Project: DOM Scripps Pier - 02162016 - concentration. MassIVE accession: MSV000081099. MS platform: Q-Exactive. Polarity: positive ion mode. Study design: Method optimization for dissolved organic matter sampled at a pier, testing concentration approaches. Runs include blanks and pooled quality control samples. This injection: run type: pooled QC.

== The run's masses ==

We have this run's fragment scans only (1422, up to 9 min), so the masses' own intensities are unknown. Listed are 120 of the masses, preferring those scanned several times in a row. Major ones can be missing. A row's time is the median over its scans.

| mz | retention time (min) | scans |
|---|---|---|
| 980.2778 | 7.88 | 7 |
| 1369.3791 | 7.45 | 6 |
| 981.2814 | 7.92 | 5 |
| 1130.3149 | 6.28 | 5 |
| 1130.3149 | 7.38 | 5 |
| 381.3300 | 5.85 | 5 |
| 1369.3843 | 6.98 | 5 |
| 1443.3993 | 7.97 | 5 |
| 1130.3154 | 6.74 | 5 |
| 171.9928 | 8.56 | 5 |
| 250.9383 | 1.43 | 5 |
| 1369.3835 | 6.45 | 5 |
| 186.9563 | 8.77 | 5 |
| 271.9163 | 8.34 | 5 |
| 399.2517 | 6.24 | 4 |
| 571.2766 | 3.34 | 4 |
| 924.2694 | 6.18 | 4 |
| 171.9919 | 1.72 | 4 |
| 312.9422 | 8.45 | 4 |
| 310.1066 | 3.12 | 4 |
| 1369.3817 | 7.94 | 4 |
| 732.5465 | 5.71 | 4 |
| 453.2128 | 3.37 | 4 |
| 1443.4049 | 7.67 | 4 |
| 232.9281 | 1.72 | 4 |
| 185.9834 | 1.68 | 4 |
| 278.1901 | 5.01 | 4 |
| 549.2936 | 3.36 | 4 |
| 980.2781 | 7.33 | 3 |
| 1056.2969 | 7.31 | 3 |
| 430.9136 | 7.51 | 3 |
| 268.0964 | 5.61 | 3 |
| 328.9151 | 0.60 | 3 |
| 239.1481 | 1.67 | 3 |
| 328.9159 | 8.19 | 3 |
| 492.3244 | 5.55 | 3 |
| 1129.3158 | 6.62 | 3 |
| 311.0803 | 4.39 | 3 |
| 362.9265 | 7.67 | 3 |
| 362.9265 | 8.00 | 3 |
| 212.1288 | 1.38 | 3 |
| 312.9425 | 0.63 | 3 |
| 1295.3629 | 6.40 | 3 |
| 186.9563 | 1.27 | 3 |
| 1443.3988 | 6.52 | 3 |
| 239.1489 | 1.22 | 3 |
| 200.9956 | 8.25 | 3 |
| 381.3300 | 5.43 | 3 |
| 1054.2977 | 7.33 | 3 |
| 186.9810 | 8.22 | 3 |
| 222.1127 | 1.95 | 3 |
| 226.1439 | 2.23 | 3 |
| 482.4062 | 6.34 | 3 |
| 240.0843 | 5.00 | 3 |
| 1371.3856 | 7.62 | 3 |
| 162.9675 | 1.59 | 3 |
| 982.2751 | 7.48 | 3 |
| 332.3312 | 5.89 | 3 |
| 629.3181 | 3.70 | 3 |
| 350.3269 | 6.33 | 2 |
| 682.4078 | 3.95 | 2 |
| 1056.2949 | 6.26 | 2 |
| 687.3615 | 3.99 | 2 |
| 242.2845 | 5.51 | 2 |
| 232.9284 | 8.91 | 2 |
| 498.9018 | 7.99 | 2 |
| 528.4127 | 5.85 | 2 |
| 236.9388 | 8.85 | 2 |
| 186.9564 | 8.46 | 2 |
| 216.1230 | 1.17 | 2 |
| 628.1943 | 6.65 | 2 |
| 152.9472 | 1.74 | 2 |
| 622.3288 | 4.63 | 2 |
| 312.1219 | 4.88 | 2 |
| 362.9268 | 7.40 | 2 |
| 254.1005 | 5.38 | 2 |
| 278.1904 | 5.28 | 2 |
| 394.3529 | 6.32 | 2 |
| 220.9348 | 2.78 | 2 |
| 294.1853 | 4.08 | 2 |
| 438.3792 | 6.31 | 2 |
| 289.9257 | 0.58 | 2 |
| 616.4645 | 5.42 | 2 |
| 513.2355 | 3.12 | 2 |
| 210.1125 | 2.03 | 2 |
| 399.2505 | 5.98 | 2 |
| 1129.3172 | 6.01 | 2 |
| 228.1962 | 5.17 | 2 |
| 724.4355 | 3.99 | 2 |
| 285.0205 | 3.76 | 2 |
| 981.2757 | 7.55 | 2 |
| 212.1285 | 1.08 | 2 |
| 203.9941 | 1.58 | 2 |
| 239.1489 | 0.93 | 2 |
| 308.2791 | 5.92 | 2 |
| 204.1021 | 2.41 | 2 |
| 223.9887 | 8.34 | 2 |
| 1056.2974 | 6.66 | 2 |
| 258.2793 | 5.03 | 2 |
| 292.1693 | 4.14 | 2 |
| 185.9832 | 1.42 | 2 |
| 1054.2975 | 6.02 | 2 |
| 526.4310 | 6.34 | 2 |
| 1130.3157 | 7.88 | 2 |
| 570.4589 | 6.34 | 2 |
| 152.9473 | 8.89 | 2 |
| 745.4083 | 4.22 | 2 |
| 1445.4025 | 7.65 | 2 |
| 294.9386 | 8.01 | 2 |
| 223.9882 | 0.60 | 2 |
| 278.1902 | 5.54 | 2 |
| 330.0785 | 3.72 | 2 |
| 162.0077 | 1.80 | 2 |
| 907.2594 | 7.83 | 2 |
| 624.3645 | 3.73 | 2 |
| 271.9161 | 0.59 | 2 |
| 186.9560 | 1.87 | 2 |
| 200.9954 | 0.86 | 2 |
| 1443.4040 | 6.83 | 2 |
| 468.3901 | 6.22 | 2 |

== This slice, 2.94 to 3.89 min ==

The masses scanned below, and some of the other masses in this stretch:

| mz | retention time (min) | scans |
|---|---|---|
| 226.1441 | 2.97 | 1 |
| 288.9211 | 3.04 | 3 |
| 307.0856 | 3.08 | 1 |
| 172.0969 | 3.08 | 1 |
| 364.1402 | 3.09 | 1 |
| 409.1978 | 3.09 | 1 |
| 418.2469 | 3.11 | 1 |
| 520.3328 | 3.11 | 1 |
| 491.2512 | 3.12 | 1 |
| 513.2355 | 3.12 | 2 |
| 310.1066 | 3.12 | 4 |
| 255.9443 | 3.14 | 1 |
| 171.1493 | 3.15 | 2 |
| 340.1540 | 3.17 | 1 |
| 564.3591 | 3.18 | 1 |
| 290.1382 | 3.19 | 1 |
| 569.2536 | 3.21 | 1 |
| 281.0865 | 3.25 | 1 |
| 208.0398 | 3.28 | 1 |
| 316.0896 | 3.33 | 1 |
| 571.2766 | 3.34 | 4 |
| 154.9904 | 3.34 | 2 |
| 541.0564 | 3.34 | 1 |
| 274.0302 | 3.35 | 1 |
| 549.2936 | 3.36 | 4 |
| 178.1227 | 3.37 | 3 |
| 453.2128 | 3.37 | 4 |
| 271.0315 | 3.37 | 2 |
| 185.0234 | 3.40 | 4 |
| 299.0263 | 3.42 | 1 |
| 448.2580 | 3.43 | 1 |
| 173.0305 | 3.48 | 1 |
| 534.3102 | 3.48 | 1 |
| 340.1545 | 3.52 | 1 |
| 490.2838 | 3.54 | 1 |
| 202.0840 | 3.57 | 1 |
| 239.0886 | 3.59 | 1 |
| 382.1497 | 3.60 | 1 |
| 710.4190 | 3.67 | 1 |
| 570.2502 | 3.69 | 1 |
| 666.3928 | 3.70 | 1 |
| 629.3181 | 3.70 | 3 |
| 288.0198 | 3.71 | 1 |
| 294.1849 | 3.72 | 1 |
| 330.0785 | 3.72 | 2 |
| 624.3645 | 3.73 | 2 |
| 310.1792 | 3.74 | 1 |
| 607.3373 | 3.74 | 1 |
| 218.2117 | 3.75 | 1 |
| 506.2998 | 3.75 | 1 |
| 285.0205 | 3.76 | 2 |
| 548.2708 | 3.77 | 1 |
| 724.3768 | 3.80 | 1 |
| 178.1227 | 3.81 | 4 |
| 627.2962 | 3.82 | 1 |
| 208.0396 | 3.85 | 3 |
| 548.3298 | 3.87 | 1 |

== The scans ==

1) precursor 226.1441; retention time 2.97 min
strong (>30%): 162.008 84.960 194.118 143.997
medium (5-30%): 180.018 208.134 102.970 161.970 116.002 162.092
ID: Tentative composition C12H20NO3+. Much of the strong signal is not assigned to this ion.

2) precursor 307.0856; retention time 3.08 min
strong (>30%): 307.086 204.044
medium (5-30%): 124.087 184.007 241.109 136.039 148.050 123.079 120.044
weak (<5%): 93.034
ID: Likely Cc1cc(C)nc(NS(=O)(=O)c2ccc(NC=O)cc2)n1 (C13H14N4O3S, [M+H]+).
Possible structures for C13H14N4O3S [M+H]+ (probability):
- Cc1cc(C)nc(NS(=O)(=O)c2ccc(NC=O)cc2)n1 0.73
- not listed 0.27
Annotated peaks:
- 307.086: C13H15N4O3S+ (precursor)
- 241.109: C13H13N4O+
- 204.044: C6H10N3O3S+
- 184.007: C7H6NO3S+ from *S(=O)(=O)c1ccc(NC=O)cc1
- 148.050: C7H6N3O+
- 136.039: C7H6NO2+
- 124.087: C6H10N3+ from *Nc1nc(C)cc(C)n1
- 123.079: C6H9N3+•
- 120.044: C7H6NO+ from *c1ccc(NC=O)cc1
- 93.034: C6H5O+

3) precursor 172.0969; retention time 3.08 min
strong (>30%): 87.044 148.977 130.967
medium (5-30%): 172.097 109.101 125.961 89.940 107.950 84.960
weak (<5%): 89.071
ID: Tentative composition C8H14NO3+. This spectrum alone may not be enough to confirm it.

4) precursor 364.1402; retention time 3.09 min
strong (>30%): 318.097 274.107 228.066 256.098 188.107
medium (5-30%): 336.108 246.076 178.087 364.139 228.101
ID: Likely formula C18H21NO7 ([M+H]+, ion C18H22NO7+).
Annotated peaks:
- 364.139: C18H22NO7+ (precursor)
- 336.108: C16H18NO7+
- 318.097: C16H16NO6+
- 274.107: C15H16NO4+
- 256.098: C15H14NO3+
- 246.076: C13H12NO4+
- 228.066: C13H10NO3+
- 188.107: C12H14NO+
- 178.087: C10H12NO2+

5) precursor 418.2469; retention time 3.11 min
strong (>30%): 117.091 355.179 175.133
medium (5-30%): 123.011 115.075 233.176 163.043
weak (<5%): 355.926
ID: No confident match or formula.

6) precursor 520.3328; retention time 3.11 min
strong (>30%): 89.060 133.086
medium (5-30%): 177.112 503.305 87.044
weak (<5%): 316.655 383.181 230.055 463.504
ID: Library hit: undecaethylene glycol; C22H46O12; [M+NH4]+; O(CCO)CCOCCOCCOCCOCCOCCOCCOCCOCCOCCO.
Annotated peaks:
- 503.305: C22H47O12+
- 177.112: C8H17O4+ from *CCOCCOCCOCCO
- 133.086: C6H13O3+ from *CCOCCOCCO
- 89.060: C4H9O2+ from *CCOCCO
- 87.044: C4H7O2+

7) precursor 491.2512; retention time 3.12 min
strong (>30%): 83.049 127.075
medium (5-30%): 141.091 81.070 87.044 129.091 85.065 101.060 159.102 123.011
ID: Tentative formulas, best first: C22H40N2O8P+, score 0.11.

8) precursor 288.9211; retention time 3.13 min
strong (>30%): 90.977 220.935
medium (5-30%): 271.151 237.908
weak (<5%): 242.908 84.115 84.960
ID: Likely inorganic or metal-containing ion.

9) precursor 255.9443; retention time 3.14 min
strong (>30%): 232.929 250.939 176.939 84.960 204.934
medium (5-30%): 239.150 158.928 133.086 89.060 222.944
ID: Likely inorganic or metal-containing ion.

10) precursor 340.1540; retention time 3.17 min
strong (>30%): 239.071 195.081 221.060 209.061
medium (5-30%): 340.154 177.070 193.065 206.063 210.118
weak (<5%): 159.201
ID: Composition C20H22NO4+; not identified further.
Annotated peaks:
- 340.154: C20H22NO4+ (precursor)
- 239.071: C15H11O3+
- 221.060: C15H9O2+
- 209.061: C14H9O2+
- 195.081: C14H11O+
- 193.065: C14H9O+
- 177.070: C14H9+

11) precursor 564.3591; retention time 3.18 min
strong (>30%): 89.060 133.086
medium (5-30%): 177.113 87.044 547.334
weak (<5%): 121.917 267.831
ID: Formula C24H50O13, ion [M+NH4]+. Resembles dodecaethylene glycol (OCCOCCOCCOCCOCCOCCOCCOCCOCCOCCOCCOCCO) but not peak for peak; possibly an isomer.
Annotated peaks:
- 547.334: C24H51O13+
- 177.113: C8H17O4+
- 133.086: C6H13O3+
- 89.060: C4H9O2+
- 87.044: C4H7O2+

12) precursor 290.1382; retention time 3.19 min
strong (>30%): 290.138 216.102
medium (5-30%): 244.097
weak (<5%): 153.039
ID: Likely formula C16H19NO4 ([M+H]+, ion C16H20NO4+).
Annotated peaks:
- 290.138: C16H20NO4+ (precursor)
- 244.097: C14H14NO3+
- 216.102: C13H14NO2+

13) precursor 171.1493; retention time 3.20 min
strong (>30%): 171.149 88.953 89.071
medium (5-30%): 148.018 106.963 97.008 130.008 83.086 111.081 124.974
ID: Likely formula C9H18N2O ([M+H]+, ion C9H19N2O+).

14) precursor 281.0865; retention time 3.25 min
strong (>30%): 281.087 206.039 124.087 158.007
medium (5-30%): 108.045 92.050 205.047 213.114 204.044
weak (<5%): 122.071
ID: No confident match or formula.

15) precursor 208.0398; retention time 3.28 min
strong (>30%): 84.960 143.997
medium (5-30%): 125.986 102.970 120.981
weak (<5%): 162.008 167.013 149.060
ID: Probably not a sample metabolite as such: calcium adduct ion, CaC7H10N3O2+.

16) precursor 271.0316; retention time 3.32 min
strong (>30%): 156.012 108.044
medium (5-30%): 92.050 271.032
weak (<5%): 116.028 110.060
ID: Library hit: sulfamethizole; C9H10N4O2S2; [M+H]+; Cc1nnc(NS(=O)(=O)c2ccc(N)cc2)s1.
Annotated peaks:
- 271.032: C9H11N4O2S2+ (precursor)
- 156.012: C6H6NO2S+ from *S(=O)(=O)c1ccc(N)cc1
- 116.028: C3H6N3S+
- 110.060: C6H8NO+
- 108.044: C6H6NO+
- 92.050: C6H6N+ from *c1ccc(N)cc1

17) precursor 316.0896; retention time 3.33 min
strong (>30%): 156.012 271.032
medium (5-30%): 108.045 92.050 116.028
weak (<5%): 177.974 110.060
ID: Losses from the precursor: C2H7N to 271.032.

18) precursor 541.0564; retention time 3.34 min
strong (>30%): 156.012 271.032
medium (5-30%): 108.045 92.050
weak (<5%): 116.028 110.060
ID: Comes out with scan 16, and the two masses fit one molecule, C9H10N4O2S2, as [M+H]+ there and [2M+H]+ here. Going by this scan only: The ion at 271.032 would be the monomer if this is a proton-bound dimer.

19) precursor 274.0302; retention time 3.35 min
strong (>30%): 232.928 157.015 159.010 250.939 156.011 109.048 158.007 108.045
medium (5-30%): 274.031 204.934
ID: Unknown.

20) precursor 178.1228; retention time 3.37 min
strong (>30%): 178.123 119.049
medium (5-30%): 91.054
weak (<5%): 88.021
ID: Composition C11H16NO+; not identified further.
Possible structures for C11H16NO [M]+ (probability):
- trimethyl(phenacyl)azanium, C[N+](C)(C)CC(=O)c1ccccc1 0.15
- (2-formylphenyl)methyl-trimethylazanium, C[N+](C)(C)Cc1ccccc1C=O 0.05
- not listed 0.80
Annotated peaks:
- 178.123: C11H16NO+ (precursor)
- 119.049: C8H7O+
- 91.054: C7H7+

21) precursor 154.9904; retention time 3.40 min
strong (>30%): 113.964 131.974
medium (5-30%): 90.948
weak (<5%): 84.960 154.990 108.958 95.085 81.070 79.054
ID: Likely inorganic or metal-containing ion.

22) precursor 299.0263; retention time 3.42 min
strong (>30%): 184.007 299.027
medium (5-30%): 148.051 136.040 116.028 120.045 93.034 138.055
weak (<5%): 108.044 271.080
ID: Likely formula C10H10N4O3S2 ([M+H]+, ion C10H11N4O3S2+).
Possible structures for C10H10N4O3S2 [M+H]+ (probability):
- Cc1nnc(NS(=O)(=O)c2ccc(NC=O)cc2)s1 (in silico) 0.22
- not listed 0.78
Annotated peaks:
- 299.027: C10H11N4O3S2+ (precursor)
- 184.007: C7H6NO3S+
- 148.051: C7H6N3O+
- 138.055: C7H8NO2+
- 136.040: C7H6NO2+
- 120.045: C7H6NO+
- 116.028: C3H6N3S+
- 93.034: C6H5O+

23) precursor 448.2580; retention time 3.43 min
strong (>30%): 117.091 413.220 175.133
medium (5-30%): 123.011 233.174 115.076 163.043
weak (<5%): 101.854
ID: No annotation.

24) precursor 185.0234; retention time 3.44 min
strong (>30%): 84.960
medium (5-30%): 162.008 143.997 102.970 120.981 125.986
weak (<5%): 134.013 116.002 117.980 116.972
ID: Probably not a sample metabolite as such: calcium adduct ion, CaC5H9N2O3+.

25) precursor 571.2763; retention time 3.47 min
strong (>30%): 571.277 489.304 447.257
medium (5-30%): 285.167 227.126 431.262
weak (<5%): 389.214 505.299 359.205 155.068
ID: Tentative formulas, best first: C23H50NaO10P2+, score 0.83. Top candidate: [M+Na]+ of C23H50O10P2. If C23H50NaO10P2+: assigned product ions: 285.167 C13H26NaO5+, 227.126 C10H20NaO4+.

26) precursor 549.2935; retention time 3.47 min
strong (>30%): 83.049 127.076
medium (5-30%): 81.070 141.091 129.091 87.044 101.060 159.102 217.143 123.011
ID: Tentative formulas, best first: C25H46N2O9P+, score 0.66; C32H41N2O6+, score 0.19; C30H42N2NaO6+, score 0.10. Top candidate: [M+H]+ of C25H45N2O9P. If C25H46N2O9P+: fragment formulas: 217.143 C11H21O4+, 159.102 C8H15O3+, 141.091 C8H13O2+, 129.091 C7H13O2+, 127.076 C7H11O2+, 101.060 C5H9O2+, 87.044 C4H7O2+, 83.049 C5H7O+, 81.070 C6H9+.

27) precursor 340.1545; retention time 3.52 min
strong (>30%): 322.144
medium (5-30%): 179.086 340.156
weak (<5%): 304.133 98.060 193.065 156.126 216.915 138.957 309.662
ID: Likely formula C20H21NO4 ([M+H]+, ion C20H22NO4+).
Possible structures for C20H21NO4 [M+H]+ (probability):
- 5-(9H-fluoren-9-ylmethoxycarbonylamino)pentanoic acid, O=C(O)CCCCNC(=O)OCC1c2ccccc2-c2ccccc21 0.09
- 5-amino-6-(9H-fluoren-9-ylmethoxy)-6-oxohexanoic acid, NC(CCCC(=O)O)C(=O)OCC1c2ccccc2-c2ccccc21 0.04
- not listed 0.87
Annotated peaks:
- 340.156: C20H22NO4+ (precursor)
- 322.144: C20H20NO3+
- 179.086: C14H11+

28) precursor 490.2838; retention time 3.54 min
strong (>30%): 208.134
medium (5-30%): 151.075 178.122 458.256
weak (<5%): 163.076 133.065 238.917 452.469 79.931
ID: Tentative composition C24H44NO7S+.
Annotated peaks:
- 458.256: C23H40NO6S+
- 208.134: C12H18NO2+
- 178.122: C11H16NO+
- 151.075: C9H11O2+

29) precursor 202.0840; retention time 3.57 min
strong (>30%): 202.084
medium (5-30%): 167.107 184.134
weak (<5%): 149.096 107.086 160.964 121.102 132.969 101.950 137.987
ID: No annotation.

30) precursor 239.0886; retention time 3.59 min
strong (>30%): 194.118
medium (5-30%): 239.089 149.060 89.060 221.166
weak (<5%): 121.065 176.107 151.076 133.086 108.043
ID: Tentative composition C10H16NaO5+. This spectrum alone may not be enough to confirm it. Much of the strong signal is not assigned to this ion.

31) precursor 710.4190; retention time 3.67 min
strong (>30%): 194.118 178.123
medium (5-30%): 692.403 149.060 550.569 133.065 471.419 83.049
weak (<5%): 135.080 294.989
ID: Tentative formulas, best first: C41H61NO7P+, score 0.08.

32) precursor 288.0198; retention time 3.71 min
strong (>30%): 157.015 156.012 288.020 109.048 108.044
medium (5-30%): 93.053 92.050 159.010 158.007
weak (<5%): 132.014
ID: Likely Cc1onc(NS(=O)(=O)c2ccc(N)cc2)c1Cl (C10H10ClN3O3S, [M+H]+).
Possible structures for C10H10ClN3O3S [M+H]+ (probability):
- Cc1onc(NS(=O)(=O)c2ccc(N)cc2)c1Cl 0.73
- not listed 0.27
Annotated peaks:
- 288.020: C10H11ClN3O3S+ (precursor)
- 159.010: C6H7O3S+
- 156.012: C6H6NO2S+ from *S(=O)(=O)c1ccc(N)cc1
- 108.044: C6H6NO+
- 92.050: C6H6N+ from *c1ccc(N)cc1

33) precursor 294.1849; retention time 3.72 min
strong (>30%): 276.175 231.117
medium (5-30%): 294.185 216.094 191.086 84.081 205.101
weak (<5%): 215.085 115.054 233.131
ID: Likely E-10-Hydroxyamitriptyline, CN(C)CCC=C1c2ccccc2CC(O)c2ccccc21 (C20H23NO, [M+H]+).
Possible structures for C20H23NO [M+H]+ (probability):
- E-10-Hydroxyamitriptyline, CN(C)CCC=C1c2ccccc2CC(O)c2ccccc21 0.74
- CN(C)CCCC1(O)C=c2ccccc2=Cc2ccccc21 0.04
- CN(C)CCCC1(O)c2ccccc2C=Cc2ccccc21 0.04
- not listed 0.18
Annotated peaks:
- 294.185: C20H24NO+ (precursor)
- 276.175: C20H22N+
- 231.117: C18H15+
- 216.094: C17H12+•
- 205.101: C16H13+
- 191.086: C15H11+
- 84.081: C5H10N+

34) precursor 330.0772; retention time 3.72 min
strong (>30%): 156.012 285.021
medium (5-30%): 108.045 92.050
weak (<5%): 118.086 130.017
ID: Losses from the precursor: C2H7N to 285.021. Tentative formulas, best first: C15H17NNaO4S+, score 0.14.

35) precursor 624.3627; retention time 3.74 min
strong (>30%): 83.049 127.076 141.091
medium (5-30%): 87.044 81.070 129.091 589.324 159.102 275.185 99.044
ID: No confident match or formula.

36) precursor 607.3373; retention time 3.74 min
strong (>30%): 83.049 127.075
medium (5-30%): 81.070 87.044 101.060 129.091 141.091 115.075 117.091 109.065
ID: Tentative formulas, best first: C35H47N2O7+, score 0.21; C33H52O8P+, score 0.15.

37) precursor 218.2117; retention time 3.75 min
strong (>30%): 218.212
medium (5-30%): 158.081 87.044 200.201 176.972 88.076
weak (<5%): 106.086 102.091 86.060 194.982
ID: Composition C12H28NO2+; not identified further.
Annotated peaks:
- 218.212: C12H28NO2+ (precursor)
- 200.201: C12H26NO+
- 87.044: C4H7O2+

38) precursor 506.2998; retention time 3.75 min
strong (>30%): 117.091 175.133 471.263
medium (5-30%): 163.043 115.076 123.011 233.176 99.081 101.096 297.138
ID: Losses from the precursor: H2O + NH3 to 471.263.

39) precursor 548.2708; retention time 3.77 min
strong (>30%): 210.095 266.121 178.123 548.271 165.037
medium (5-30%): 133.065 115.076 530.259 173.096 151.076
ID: Losses from the precursor: H2O to 530.259. Tentative formulas, best first: C26H46NO7S2+, score 0.14.

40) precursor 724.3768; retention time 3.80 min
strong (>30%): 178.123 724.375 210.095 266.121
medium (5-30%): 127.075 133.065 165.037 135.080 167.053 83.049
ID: Unknown.

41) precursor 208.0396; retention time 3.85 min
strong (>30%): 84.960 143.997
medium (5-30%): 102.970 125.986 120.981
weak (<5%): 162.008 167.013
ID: Probably not a sample metabolite as such: calcium adduct ion, CaC7H10N3O2+.

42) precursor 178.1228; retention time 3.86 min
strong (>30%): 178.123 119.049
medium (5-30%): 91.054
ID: Composition C11H16NO+; not identified further.
Annotated peaks:
- 178.123: C11H16NO+ (precursor)
- 119.049: C8H7O+
- 91.054: C7H7+

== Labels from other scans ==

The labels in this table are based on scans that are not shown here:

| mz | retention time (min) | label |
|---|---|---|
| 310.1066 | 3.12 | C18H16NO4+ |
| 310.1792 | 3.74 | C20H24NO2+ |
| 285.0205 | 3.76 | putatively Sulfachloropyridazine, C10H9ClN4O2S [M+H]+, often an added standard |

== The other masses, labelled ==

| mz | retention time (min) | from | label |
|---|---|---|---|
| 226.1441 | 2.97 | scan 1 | tentatively C12H20NO3+ (the spectrum may be mixed) |
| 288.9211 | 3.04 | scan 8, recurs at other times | probably an inorganic or metal-containing ion (perhaps background, or a peak's tail) |
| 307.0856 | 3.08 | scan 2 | likely Cc1cc(C)nc(NS(=O)(=O)c2ccc(NC=O)cc2)n1, C13H14N4O3S [M+H]+ |
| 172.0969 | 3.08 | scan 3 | tentatively C8H14NO3+ |
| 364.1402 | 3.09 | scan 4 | probably C18H21NO7 [M+H]+ |
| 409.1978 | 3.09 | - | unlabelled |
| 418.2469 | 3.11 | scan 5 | unlabelled |
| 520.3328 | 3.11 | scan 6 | putatively undecaethylene glycol, C22H46O12 [M+NH4]+, usually a lab contaminant |
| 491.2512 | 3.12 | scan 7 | unlabelled |
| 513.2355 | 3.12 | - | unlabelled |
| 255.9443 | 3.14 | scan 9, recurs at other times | probably an inorganic or metal-containing ion (perhaps background, or a peak's tail) |
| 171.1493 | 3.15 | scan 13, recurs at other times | probably C9H18N2O [M+H]+ (perhaps background, or a peak's tail) |
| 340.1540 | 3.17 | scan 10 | C20H22NO4+ |
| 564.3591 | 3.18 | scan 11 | tentatively dodecaethylene glycol or an isomer, C24H50O13 [M+NH4]+, usually a lab contaminant |
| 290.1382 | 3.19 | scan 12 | probably C16H19NO4 [M+H]+ |
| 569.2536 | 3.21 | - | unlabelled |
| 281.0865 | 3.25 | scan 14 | unlabelled |
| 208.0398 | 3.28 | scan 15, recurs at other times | probably a calcium adduct ion (perhaps background, or a peak's tail) |
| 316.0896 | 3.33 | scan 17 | unlabelled |
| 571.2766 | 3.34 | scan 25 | unlabelled |
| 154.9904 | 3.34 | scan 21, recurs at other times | probably an inorganic or metal-containing ion (perhaps background, or a peak's tail) |
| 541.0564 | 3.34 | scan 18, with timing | probably [2M+H]+ of the molecule that gives 271.0315 (putatively sulfamethizole), often an added standard |
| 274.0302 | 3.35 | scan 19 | unlabelled |
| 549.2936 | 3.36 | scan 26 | unlabelled |
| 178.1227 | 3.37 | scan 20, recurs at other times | C11H16NO+ (perhaps background, or a peak's tail) |
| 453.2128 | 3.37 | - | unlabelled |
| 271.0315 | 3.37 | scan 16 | putatively sulfamethizole, C9H10N4O2S2 [M+H]+, often an added standard |
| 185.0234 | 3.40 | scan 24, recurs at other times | probably a calcium adduct ion (perhaps background, or a peak's tail) |
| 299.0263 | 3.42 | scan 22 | probably C10H10N4O3S2 [M+H]+ |
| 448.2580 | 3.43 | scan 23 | unlabelled |
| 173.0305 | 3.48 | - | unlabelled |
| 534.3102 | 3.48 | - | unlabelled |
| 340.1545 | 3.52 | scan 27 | probably C20H21NO4 [M+H]+ |
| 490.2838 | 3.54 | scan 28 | tentatively C24H44NO7S+ |
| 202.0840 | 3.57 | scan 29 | unlabelled |
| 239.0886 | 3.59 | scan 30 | tentatively C10H16NaO5+ (the spectrum may be mixed) |
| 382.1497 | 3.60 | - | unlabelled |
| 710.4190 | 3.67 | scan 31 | unlabelled |
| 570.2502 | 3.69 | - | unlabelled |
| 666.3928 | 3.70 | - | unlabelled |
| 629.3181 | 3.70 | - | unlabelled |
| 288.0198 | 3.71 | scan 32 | likely Cc1onc(NS(=O)(=O)c2ccc(N)cc2)c1Cl, C10H10ClN3O3S [M+H]+, often an added standard |
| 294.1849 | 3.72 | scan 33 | likely E-10-Hydroxyamitriptyline, C20H23NO [M+H]+ |
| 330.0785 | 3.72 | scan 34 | unlabelled |
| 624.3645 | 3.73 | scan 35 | unlabelled |
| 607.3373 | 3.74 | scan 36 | unlabelled |
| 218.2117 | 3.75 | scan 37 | C12H28NO2+ |
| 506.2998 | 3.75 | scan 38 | unlabelled |
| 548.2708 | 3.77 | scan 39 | unlabelled |
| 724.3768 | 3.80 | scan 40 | unlabelled |
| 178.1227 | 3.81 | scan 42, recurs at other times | C11H16NO+ (perhaps background, or a peak's tail) |
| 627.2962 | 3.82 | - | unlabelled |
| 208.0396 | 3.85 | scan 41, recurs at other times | probably a calcium adduct ion (perhaps background, or a peak's tail) |
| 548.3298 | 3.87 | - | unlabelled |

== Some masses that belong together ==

- At 3.37 min, 2 masses probably come from one molecule, putatively sulfamethizole (C9H10N4O2S2), often an added standard: 271.0315 [M+H]+ and 541.0564 [2M+H]+.